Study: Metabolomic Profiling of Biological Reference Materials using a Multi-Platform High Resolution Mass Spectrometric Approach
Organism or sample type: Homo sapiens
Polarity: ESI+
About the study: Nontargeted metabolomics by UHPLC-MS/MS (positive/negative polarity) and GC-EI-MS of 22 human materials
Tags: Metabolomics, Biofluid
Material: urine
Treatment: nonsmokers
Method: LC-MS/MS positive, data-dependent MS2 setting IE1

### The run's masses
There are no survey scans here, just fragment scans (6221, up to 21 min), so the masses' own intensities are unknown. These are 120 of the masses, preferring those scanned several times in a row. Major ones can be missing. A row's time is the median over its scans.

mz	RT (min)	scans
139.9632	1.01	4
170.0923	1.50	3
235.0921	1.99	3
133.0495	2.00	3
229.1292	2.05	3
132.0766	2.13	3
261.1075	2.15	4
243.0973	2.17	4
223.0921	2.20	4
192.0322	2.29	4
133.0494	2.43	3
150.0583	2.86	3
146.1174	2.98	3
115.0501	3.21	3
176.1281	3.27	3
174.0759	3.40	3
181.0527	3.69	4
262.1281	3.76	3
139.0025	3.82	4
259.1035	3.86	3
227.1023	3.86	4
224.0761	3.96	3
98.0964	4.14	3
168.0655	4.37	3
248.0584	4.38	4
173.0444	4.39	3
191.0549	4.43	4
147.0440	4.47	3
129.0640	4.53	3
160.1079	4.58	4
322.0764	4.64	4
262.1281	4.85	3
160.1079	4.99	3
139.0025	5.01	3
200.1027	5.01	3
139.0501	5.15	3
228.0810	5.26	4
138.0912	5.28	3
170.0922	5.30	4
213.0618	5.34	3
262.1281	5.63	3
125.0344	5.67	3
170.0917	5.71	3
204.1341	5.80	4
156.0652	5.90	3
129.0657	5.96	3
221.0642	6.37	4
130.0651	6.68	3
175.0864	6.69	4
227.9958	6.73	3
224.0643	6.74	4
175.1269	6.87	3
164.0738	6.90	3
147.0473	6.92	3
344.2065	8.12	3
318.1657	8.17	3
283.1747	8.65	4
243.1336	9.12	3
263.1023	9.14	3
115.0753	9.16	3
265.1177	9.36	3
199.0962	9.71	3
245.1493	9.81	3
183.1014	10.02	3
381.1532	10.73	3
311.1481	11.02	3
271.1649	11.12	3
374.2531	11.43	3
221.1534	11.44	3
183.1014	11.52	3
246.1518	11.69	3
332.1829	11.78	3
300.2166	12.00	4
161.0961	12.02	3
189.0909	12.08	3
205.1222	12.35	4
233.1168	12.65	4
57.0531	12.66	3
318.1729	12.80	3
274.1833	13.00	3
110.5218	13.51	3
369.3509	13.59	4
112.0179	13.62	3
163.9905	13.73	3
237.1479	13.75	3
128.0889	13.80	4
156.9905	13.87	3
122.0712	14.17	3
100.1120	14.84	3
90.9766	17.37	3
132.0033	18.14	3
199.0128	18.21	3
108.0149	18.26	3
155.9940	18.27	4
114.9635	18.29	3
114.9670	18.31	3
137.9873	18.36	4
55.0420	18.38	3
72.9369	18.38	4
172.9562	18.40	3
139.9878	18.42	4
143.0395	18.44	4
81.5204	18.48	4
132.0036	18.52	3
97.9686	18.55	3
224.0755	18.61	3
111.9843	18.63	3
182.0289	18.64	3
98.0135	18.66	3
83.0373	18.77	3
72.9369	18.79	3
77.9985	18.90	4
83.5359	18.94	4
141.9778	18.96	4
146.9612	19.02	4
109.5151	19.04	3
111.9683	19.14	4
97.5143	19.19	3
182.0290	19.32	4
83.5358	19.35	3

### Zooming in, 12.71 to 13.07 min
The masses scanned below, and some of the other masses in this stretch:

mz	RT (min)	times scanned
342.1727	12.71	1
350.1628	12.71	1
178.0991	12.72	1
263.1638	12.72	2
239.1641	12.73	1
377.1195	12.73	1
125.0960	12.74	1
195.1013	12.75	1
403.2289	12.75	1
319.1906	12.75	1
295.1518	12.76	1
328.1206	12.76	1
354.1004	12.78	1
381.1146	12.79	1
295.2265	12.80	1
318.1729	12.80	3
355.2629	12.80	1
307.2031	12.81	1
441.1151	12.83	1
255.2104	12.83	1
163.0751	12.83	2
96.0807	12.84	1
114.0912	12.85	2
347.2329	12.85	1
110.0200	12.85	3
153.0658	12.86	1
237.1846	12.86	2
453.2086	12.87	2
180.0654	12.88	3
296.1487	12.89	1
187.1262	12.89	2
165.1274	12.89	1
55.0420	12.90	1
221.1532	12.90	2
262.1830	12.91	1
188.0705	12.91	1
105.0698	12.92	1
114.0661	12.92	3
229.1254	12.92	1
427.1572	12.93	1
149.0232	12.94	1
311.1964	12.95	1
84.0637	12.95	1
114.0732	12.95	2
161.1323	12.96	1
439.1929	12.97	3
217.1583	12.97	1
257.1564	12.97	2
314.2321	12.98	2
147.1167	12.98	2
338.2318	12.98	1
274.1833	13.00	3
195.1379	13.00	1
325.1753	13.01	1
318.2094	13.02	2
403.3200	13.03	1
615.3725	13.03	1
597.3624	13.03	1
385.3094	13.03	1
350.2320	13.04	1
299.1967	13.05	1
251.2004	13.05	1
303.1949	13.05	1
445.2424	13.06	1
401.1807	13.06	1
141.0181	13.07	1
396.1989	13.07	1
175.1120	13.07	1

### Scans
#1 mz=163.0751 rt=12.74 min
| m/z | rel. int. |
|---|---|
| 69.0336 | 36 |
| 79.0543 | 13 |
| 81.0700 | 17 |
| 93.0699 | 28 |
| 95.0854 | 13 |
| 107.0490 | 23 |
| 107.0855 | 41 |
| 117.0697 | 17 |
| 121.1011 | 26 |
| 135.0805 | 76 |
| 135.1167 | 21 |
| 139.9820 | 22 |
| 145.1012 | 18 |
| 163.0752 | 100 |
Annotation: The ion is C10H11O2+. (p = 1.00).
Annotated peaks: m/z 163.0752 C10H11O2+ (precursor); m/z 135.0805 C9H11O+ loss of CO; m/z 117.0697 C9H9+ loss of CH2O2; m/z 107.0855 C8H11+ loss of C2O2; m/z 107.0490 C7H7O+ loss of C3H4O; m/z 93.0699 C7H9+ loss of C3H2O2; m/z 81.0700 C6H9+ loss of C4H2O2; m/z 79.0543 C6H7+ loss of C4H4O2; m/z 69.0336 C4H5O+ loss of C6H6O

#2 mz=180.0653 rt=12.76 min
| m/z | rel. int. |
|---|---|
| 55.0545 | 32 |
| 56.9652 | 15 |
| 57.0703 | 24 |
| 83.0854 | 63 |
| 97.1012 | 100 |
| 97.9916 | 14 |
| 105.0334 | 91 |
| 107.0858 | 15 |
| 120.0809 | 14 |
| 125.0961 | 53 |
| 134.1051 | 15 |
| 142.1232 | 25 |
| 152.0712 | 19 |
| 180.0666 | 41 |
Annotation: Likely formula C9H9NO3 ([M+H]+, ion C9H10NO3+).

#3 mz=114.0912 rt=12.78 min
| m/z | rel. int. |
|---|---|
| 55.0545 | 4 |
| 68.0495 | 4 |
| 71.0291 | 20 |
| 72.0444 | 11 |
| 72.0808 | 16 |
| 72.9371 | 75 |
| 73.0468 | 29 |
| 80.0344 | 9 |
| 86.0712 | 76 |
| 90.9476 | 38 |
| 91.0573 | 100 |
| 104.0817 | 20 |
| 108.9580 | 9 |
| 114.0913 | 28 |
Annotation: The ion is C6H12NO+. Another ion of the same compound would help confirm this.

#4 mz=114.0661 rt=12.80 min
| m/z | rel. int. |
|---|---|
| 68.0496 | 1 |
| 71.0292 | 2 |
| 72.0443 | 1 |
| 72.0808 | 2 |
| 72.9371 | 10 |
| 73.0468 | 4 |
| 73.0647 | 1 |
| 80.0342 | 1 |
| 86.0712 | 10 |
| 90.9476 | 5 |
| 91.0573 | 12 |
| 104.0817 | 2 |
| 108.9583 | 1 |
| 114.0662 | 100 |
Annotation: Best ion formula, uncertain: C4H8N3O+. This spectrum alone may not be enough to confirm it.

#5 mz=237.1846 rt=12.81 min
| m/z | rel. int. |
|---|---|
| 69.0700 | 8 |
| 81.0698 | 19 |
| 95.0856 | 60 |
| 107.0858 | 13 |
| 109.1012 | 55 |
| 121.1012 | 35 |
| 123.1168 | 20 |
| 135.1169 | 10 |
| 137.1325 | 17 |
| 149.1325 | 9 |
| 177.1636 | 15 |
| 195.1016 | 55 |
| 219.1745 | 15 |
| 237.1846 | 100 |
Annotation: The ion is C15H25O2+. (p = 1.00).
Annotated peaks: m/z 237.1846 C15H25O2+ (precursor); m/z 219.1745 C15H23O+ loss of H2O; m/z 177.1636 C13H21+ loss of C2H4O2; m/z 149.1325 C11H17+ loss of C4H8O2; m/z 137.1325 C10H17+; m/z 135.1169 C10H15+; m/z 123.1168 C9H15+; m/z 121.1012 C9H13+; m/z 109.1012 C8H13+; m/z 107.0858 C8H11+; m/z 95.0856 C7H11+; m/z 81.0698 C6H9+; m/z 69.0700 C5H9+

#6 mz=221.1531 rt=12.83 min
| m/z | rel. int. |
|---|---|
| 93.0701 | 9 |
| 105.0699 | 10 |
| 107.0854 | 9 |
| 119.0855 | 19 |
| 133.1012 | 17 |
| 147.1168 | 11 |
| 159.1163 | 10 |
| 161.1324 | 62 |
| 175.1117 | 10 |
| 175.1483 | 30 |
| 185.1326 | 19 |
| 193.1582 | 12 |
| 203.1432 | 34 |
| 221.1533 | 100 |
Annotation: The ion is C14H21O2+. (p = 1.00).
Candidates, with the chance of each: 1-oxacyclopentadeca-7,10,13-trien-2-one, O=C1CCCCC=CCC=CCC=CCO1 as [M+H]+: 0.06; 1a,1b-dihomo-jasmonic acid, CCC=CCC1C(=O)CCC1CCCC(=O)O as [M+H-H2O]+: 0.06; C=C1CCC=C(C)CCC2CC(=O)OCC12 as [M+H]+: 0.03; other: 0.85
Annotated peaks: m/z 221.1533 C14H21O2+ (precursor); m/z 203.1432 C14H19O+ loss of H2O; m/z 193.1582 C13H21O+ loss of CO; m/z 185.1326 C14H17+ loss of 2 H2O; m/z 175.1483 C13H19+ loss of CH2O2; m/z 175.1117 C12H15O+ loss of C2H6O; m/z 161.1324 C12H17+ loss of C2H4O2; m/z 159.1163 C12H15+ loss of C2H6O2; m/z 147.1168 C11H15+ loss of C3H6O2; m/z 133.1012 C10H13+ loss of C4H8O2; m/z 119.0855 C9H11+; m/z 107.0854 C8H11+; m/z 105.0699 C8H9+; m/z 93.0701 C7H9+

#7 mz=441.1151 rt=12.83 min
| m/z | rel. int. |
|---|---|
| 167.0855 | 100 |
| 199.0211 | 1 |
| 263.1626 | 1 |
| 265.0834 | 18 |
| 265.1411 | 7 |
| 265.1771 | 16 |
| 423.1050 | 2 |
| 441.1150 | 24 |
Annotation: The ion is C21H22NaO9+. (p = 0.95).
Annotated peaks: m/z 441.1150 C21H22NaO9+ (precursor); m/z 265.0834 C15H14NaO3+; m/z 167.0855 C13H11+

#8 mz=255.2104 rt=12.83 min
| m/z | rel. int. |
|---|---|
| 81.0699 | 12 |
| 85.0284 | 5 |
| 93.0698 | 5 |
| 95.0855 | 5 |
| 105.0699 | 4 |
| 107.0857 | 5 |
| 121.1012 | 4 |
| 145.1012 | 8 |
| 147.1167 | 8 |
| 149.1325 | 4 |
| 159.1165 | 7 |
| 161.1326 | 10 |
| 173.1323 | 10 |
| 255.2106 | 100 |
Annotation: The ion is C19H27+. (p = 1.00). Class: Steroids and steroid derivatives.
Annotated peaks: m/z 255.2106 C19H27+ (precursor); m/z 173.1323 C13H17+ loss of C6H10; m/z 161.1326 C12H17+ loss of C7H10; m/z 159.1165 C12H15+ loss of C7H12; m/z 149.1325 C11H17+; m/z 147.1167 C11H15+; m/z 145.1012 C11H13+; m/z 121.1012 C9H13+; m/z 107.0857 C8H11+; m/z 105.0699 C8H9+; m/z 95.0855 C7H11+; m/z 93.0698 C7H9+; m/z 81.0699 C6H9+

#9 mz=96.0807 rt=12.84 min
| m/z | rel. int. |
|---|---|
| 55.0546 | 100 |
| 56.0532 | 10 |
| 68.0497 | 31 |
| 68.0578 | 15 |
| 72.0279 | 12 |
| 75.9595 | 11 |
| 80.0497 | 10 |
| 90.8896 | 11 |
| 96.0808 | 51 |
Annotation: The ion is C6H10N+. (p = 0.99).
Annotated peaks: m/z 96.0808 C6H10N+ (precursor); m/z 80.0497 C5H6N+ loss of CH4; m/z 68.0497 C4H6N+ loss of C2H4; m/z 55.0546 C4H7+ loss of C2H3N

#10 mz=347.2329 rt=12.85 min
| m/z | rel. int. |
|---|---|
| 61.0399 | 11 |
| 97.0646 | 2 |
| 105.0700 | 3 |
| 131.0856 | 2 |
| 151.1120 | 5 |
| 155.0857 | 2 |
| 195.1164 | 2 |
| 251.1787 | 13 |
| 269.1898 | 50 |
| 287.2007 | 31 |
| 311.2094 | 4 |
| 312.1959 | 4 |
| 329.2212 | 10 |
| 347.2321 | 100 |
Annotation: Likely formula C20H30N2O3 ([M+H]+, ion C20H31N2O3+). (p = 0.92). Class: Steroids and steroid derivatives.
Candidates for C20H30N2O3 [M+H]+, with the chance of each: CC12CC(O)C3C(CCC4=CC(NC(N)=O)CCC43C)C1CCC2=O: 0.15; other: 0.85
Annotated peaks: m/z 347.2321 C20H31N2O3+ (precursor); m/z 329.2212 C20H29N2O2+ loss of H2O; m/z 312.1959 C20H26NO2+ loss of H2O + NH3; m/z 287.2007 C19H27O2+ loss of CH4N2O; m/z 269.1898 C19H25O+ loss of CH6N2O2; m/z 251.1787 C19H23+; m/z 151.1120 C10H15O+; m/z 105.0700 C8H9+; m/z 97.0646 C6H9O+

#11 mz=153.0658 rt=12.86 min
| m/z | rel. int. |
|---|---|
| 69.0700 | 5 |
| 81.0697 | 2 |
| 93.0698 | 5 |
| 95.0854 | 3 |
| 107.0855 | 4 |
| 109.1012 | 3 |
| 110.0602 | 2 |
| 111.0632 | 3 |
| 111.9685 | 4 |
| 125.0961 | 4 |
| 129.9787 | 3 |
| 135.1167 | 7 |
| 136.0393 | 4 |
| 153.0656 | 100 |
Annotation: Likely formula C7H8N2O2 ([M+H]+, ion C7H9N2O2+).

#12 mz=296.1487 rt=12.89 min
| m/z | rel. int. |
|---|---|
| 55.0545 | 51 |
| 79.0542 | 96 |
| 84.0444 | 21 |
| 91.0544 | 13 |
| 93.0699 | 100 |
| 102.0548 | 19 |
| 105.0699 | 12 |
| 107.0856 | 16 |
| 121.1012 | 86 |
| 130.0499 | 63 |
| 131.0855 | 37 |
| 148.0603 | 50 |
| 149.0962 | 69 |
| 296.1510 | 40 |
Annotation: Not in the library, but it fragments like FA 10:3 amide of glutamine offset by +0.9840 = +O -HN. 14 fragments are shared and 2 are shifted. Formula C15H21NO5, [M+H]+. The scaffold is a hypothesis.
Annotated peaks: m/z 296.1510 C15H22NO5+ (precursor); m/z 149.0962 C10H13O+; m/z 148.0603 C5H10NO4+; m/z 131.0855 C10H11+; m/z 130.0499 C5H8NO3+; m/z 121.1012 C9H13+; m/z 107.0856 C8H11+; m/z 105.0699 C8H9+; m/z 102.0548 C4H8NO2+; m/z 93.0699 C7H9+; m/z 91.0544 C7H7+; m/z 84.0444 C4H6NO+; m/z 79.0542 C6H7+; m/z 55.0545 C4H7+

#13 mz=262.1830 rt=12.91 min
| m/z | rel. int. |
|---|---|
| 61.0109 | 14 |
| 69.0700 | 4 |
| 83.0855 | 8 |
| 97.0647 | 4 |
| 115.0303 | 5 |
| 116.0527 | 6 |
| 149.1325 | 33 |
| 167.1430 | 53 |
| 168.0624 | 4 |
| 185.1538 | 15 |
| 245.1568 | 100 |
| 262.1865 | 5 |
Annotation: Best ion formula, uncertain: C13H28NO2S+. (p = 0.66).
Annotated peaks: m/z 262.1865 C13H28NO2S+ (precursor); m/z 245.1568 C13H25O2S+ loss of NH3; m/z 185.1538 C11H21O2+ loss of C2H7NS; m/z 167.1430 C11H19O+; m/z 149.1325 C11H17+; m/z 116.0527 C5H10NS+; m/z 83.0855 C6H11+; m/z 69.0700 C5H9+; m/z 61.0109 C2H5S+

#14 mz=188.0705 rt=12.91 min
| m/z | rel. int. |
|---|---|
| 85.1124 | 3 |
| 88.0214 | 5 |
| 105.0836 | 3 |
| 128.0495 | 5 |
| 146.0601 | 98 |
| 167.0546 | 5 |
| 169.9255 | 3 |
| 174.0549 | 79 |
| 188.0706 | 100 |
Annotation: The ion is C11H10NO2+. (p = 1.00).
Annotated peaks: m/z 188.0706 C11H10NO2+ (precursor); m/z 174.0549 C10H8NO2+ loss of CH2; m/z 146.0601 C9H8NO+ loss of C2H2O; m/z 128.0495 C9H6N+ loss of C2H4O2

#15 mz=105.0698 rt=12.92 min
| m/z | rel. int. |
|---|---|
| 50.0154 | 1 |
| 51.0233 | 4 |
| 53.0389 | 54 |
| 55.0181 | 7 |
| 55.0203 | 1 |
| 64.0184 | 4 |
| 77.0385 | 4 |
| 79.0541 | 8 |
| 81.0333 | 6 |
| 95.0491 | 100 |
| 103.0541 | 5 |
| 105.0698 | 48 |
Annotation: The ion is C8H9+. May be an in-source fragment.

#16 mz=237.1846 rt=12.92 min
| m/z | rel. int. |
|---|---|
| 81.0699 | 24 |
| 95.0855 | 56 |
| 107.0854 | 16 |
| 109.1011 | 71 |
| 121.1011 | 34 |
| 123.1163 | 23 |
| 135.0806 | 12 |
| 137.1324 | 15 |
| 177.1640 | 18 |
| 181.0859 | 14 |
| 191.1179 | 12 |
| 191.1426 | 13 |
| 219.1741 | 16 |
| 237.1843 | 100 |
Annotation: Likely formula C15H24O2 ([M+H]+, ion C15H25O2+). (p = 0.71).
Candidates for C15H24O2 [M+H]+, with the chance of each: farnesoic acid, CC(C)=CCCC(C)=CCCC(C)=CC(=O)O: 0.05; Sanghuanglin, C=C1CCCC(C)(C)C1CCC(C)=CC(=O)O: 0.05; other: 0.90
Annotated peaks: m/z 237.1843 C15H25O2+ (precursor); m/z 219.1741 C15H23O+ loss of H2O; m/z 191.1426 C13H19O+ loss of C2H6O; m/z 177.1640 C13H21+ loss of C2H4O2; m/z 137.1324 C10H17+; m/z 135.0806 C9H11O+; m/z 123.1163 C9H15+; m/z 121.1011 C9H13+; m/z 109.1011 C8H13+; m/z 107.0854 C8H11+; m/z 95.0855 C7H11+; m/z 81.0699 C6H9+

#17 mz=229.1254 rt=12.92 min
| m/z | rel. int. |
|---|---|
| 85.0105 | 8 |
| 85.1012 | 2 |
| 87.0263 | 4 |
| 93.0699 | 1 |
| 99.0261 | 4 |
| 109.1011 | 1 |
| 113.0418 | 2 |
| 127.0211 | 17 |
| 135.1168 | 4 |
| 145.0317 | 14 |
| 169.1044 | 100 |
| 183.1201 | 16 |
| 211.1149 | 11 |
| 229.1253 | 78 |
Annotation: The ion is C12H21O2S+. (p = 1.00).
Annotated peaks: m/z 229.1253 C12H21O2S+ (precursor); m/z 211.1149 C12H19OS+ loss of H2O; m/z 183.1201 C11H19S+ loss of CH2O2; m/z 169.1044 C10H17S+ loss of C2H4O2; m/z 145.0317 C6H9O2S+ loss of C6H12; m/z 127.0211 C6H7OS+; m/z 85.0105 C4H5S+

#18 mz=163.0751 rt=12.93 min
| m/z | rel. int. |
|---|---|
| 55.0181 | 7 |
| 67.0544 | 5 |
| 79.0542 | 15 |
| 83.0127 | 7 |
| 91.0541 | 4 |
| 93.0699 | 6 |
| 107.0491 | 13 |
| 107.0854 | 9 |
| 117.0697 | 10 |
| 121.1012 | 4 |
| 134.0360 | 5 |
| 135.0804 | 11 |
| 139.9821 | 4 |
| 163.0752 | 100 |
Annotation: The ion is C10H11O2+. (p = 1.00).
Annotated peaks: m/z 163.0752 C10H11O2+ (precursor); m/z 135.0804 C9H11O+ loss of CO; m/z 134.0360 C8H6O2+•; m/z 117.0697 C9H9+ loss of CH2O2; m/z 107.0854 C8H11+ loss of C2O2; m/z 107.0491 C7H7O+ loss of C3H4O; m/z 93.0699 C7H9+ loss of C3H2O2; m/z 91.0541 C7H7+ loss of C3H4O2; m/z 83.0127 C4H3O2+ loss of C6H8; m/z 79.0542 C6H7+ loss of C4H4O2; m/z 67.0544 C5H7+ loss of C5H4O2; m/z 55.0181 C3H3O+

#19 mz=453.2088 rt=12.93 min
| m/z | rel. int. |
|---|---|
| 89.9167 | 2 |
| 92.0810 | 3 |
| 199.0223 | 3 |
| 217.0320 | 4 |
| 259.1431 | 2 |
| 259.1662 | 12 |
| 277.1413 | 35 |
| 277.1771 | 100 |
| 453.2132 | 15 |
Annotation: Likely formula C21H34O9 ([M+Na]+, ion C21H34NaO9+). (p = 0.85).
Annotated peaks: m/z 453.2132 C21H34NaO9+ (precursor); m/z 277.1771 C15H26NaO3+; m/z 277.1413 C14H22NaO4+; m/z 259.1662 C15H24NaO2+; m/z 217.0320 C6H10NaO7+

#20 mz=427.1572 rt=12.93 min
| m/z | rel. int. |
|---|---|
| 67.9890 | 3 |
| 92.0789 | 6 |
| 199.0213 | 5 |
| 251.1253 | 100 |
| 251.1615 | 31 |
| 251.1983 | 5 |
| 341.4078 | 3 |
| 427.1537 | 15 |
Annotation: Best ion formula, uncertain: C18H28NaO10+. (p = 0.87).
Annotated peaks: m/z 427.1537 C18H28NaO10+ (precursor); m/z 251.1615 C13H24NaO3+; m/z 251.1253 C12H20NaO4+; m/z 199.0213 C6H8NaO6+

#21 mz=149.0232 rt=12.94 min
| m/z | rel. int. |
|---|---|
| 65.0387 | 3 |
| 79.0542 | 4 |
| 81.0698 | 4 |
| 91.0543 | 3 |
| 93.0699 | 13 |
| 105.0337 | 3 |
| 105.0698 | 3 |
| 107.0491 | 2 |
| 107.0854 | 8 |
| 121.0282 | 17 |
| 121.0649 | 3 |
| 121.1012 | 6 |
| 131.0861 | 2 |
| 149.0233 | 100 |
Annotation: The ion is C8H5O3+.

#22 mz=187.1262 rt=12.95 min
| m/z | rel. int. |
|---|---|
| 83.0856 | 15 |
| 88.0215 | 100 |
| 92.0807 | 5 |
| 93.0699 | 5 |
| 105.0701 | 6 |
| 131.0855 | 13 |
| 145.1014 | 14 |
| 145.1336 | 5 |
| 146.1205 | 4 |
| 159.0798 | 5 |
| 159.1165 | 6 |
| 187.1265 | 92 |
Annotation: [M+H]+ of C9H18N2S; best candidate, uncertain: 3-cyclohexyl-1,1-dimethylthiourea, CN(C)C(=S)NC1CCCCC1. (p = 0.54).
Candidates for C9H18N2S [M+H]+, with the chance of each: 3-cyclohexyl-1,1-dimethylthiourea, CN(C)C(=S)NC1CCCCC1: 0.54; other: 0.46
Annotated peaks: m/z 187.1265 C9H19N2S+ (precursor); m/z 93.0699 C7H9+; m/z 88.0215 C3H6NS+ loss of C6H13N; m/z 83.0856 C6H11+

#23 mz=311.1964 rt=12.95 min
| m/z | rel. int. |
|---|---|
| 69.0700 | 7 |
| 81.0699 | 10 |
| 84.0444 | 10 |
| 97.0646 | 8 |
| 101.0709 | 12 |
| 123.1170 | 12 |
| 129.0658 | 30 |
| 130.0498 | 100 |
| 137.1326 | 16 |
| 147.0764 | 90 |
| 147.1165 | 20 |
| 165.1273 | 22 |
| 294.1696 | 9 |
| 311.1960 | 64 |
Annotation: Likely formula C16H26N2O4 ([M+H]+, ion C16H27N2O4+). (p = 0.95). Class: Carboxylic acids and derivatives.
Annotated peaks: m/z 311.1960 C16H27N2O4+ (precursor); m/z 294.1696 C16H24NO4+ loss of NH3; m/z 165.1273 C11H17O+; m/z 147.1165 C11H15+; m/z 147.0764 C5H11N2O3+; m/z 137.1326 C10H17+; m/z 130.0498 C5H8NO3+; m/z 129.0658 C5H9N2O2+; m/z 123.1170 C9H15+; m/z 101.0709 C4H9N2O+; m/z 97.0646 C6H9O+; m/z 84.0444 C4H6NO+; m/z 81.0699 C6H9+; m/z 69.0700 C5H9+

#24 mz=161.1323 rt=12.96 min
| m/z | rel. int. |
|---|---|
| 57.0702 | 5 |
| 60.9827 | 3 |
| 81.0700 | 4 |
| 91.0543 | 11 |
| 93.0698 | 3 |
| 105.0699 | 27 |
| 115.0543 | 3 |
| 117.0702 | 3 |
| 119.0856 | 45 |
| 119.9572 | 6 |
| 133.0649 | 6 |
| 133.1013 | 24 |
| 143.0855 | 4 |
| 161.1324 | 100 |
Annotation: The ion is C12H17+. (p = 1.00). Class: Benzene and substituted derivatives.
Annotated peaks: m/z 161.1324 C12H17+ (precursor); m/z 133.1013 C10H13+ loss of C2H4; m/z 119.0856 C9H11+ loss of C3H6; m/z 117.0702 C9H9+ loss of C3H8; m/z 105.0699 C8H9+ loss of C4H8; m/z 93.0698 C7H9+ loss of C5H8; m/z 91.0543 C7H7+ loss of C5H10; m/z 81.0700 C6H9+ loss of C6H8; m/z 57.0702 C4H9+

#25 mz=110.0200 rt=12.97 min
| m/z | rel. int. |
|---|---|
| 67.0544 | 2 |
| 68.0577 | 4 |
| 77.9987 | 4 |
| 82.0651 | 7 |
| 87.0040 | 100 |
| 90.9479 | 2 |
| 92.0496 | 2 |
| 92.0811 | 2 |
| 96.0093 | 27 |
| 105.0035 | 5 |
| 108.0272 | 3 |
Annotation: Likely inorganic or metal-containing ion. (p = 0.92)

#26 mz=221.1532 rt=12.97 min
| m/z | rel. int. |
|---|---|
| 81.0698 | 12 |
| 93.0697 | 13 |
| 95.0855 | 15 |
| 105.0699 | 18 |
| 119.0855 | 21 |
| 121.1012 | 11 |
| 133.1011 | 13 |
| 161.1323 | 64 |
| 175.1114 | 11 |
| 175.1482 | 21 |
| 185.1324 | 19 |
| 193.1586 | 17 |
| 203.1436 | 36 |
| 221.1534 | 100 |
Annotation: The ion is C14H21O2+. (p = 1.00).
Annotated peaks: m/z 221.1534 C14H21O2+ (precursor); m/z 203.1436 C14H19O+ loss of H2O; m/z 193.1586 C13H21O+ loss of CO; m/z 185.1324 C14H17+ loss of 2 H2O; m/z 175.1482 C13H19+ loss of CH2O2; m/z 175.1114 C12H15O+ loss of C2H6O; m/z 161.1323 C12H17+ loss of C2H4O2; m/z 133.1011 C10H13+ loss of C4H8O2; m/z 121.1012 C9H13+; m/z 119.0855 C9H11+; m/z 105.0699 C8H9+; m/z 95.0855 C7H11+; m/z 93.0697 C7H9+; m/z 81.0698 C6H9+

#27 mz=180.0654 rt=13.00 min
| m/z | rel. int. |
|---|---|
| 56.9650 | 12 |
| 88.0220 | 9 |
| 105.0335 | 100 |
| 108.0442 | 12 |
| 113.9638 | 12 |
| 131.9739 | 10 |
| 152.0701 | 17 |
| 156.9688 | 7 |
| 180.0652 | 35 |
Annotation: Likely Hippuric acid, O=C(O)CNC(=O)c1ccccc1 or a close isomer (C9H9NO3, [M+H]+). (p = 0.73). Class: Benzene and substituted derivatives.
Candidates for C9H9NO3 [M+H]+, with the chance of each: Hippuric acid, O=C(O)CNC(=O)c1ccccc1: 0.42; other: 0.58
Annotated peaks: m/z 180.0652 C9H10NO3+ (precursor); m/z 152.0701 C8H10NO2+ loss of CO; m/z 108.0442 C6H6NO+ loss of C3H4O2; m/z 105.0335 C7H5O+ loss of C2H5NO2

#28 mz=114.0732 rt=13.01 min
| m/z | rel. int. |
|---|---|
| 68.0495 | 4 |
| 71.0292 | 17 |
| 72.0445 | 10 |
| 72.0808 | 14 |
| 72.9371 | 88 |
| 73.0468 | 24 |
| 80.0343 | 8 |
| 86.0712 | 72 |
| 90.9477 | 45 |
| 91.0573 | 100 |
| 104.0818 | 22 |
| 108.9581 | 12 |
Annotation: No formula scored well. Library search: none.

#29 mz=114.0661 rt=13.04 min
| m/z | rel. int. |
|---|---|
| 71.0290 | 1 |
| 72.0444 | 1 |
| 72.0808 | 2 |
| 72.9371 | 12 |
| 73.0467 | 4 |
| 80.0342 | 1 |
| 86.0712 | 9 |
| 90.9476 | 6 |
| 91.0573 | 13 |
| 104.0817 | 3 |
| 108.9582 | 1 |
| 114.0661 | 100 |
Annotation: Best ion formula, uncertain: C4H8N3O+. This spectrum alone may not be enough to confirm it.

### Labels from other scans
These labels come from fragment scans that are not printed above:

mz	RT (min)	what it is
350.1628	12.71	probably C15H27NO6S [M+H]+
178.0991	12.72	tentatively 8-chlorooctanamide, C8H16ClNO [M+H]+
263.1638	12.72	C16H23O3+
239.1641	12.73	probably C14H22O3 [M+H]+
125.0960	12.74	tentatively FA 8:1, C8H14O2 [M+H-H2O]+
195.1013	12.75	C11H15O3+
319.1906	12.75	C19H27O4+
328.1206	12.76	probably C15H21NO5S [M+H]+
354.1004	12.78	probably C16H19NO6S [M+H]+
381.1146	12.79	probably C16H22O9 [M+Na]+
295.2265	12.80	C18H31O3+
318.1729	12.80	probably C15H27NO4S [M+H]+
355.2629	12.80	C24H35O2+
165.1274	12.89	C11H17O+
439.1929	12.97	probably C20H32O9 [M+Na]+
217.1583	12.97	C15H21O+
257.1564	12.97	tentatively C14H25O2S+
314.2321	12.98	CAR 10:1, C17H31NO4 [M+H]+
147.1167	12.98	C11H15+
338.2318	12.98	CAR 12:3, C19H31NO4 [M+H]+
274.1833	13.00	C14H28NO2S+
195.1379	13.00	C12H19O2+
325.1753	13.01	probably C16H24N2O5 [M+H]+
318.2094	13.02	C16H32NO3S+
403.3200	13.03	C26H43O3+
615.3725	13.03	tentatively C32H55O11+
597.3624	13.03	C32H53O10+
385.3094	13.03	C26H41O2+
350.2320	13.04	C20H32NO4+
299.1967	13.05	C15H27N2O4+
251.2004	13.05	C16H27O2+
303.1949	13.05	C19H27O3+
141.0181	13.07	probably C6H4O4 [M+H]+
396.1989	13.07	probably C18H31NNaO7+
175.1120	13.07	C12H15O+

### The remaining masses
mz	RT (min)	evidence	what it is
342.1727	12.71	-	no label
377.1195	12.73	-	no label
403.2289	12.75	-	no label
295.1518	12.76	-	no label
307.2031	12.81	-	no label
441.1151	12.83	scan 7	C21H22NaO9+
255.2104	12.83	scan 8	C19H27+
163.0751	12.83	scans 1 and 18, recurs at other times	C10H11O2+ (perhaps background, or a peak's tail)
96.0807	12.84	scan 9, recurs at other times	C6H10N+ (perhaps background, or a peak's tail)
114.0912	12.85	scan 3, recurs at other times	probably C6H12NO+ (perhaps background, or a peak's tail)
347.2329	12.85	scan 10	probably C20H30N2O3 [M+H]+
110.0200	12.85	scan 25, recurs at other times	probably an inorganic or metal-containing ion (perhaps background, or a peak's tail)
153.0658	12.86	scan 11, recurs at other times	probably C7H8N2O2 [M+H]+ (perhaps background, or a peak's tail)
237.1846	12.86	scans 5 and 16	probably C15H24O2 [M+H]+
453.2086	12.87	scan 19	probably C21H34O9 [M+Na]+
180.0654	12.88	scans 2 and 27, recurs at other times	likely Hippuric acid or an isomer, C9H9NO3 [M+H]+ (perhaps background, or a peak's tail)
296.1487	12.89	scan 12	probably C15H21NO5 [M+H]+
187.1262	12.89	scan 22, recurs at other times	tentatively 3-cyclohexyl-1,1-dimethylthiourea, C9H18N2S [M+H]+ (perhaps background, or a peak's tail)
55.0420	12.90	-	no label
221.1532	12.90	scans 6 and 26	C14H21O2+
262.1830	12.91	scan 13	tentatively C13H28NO2S+
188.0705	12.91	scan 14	C11H10NO2+
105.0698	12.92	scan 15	probably C8H9+
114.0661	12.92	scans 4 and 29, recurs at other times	tentatively C4H8N3O+ (perhaps background, or a peak's tail)
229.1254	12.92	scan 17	C12H21O2S+
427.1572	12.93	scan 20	tentatively C18H28NaO10+
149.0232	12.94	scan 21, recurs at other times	probably C8H5O3+ (perhaps background, or a peak's tail)
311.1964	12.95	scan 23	probably C16H26N2O4 [M+H]+
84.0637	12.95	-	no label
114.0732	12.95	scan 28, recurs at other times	no label (perhaps background, or a peak's tail)
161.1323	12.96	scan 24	C12H17+
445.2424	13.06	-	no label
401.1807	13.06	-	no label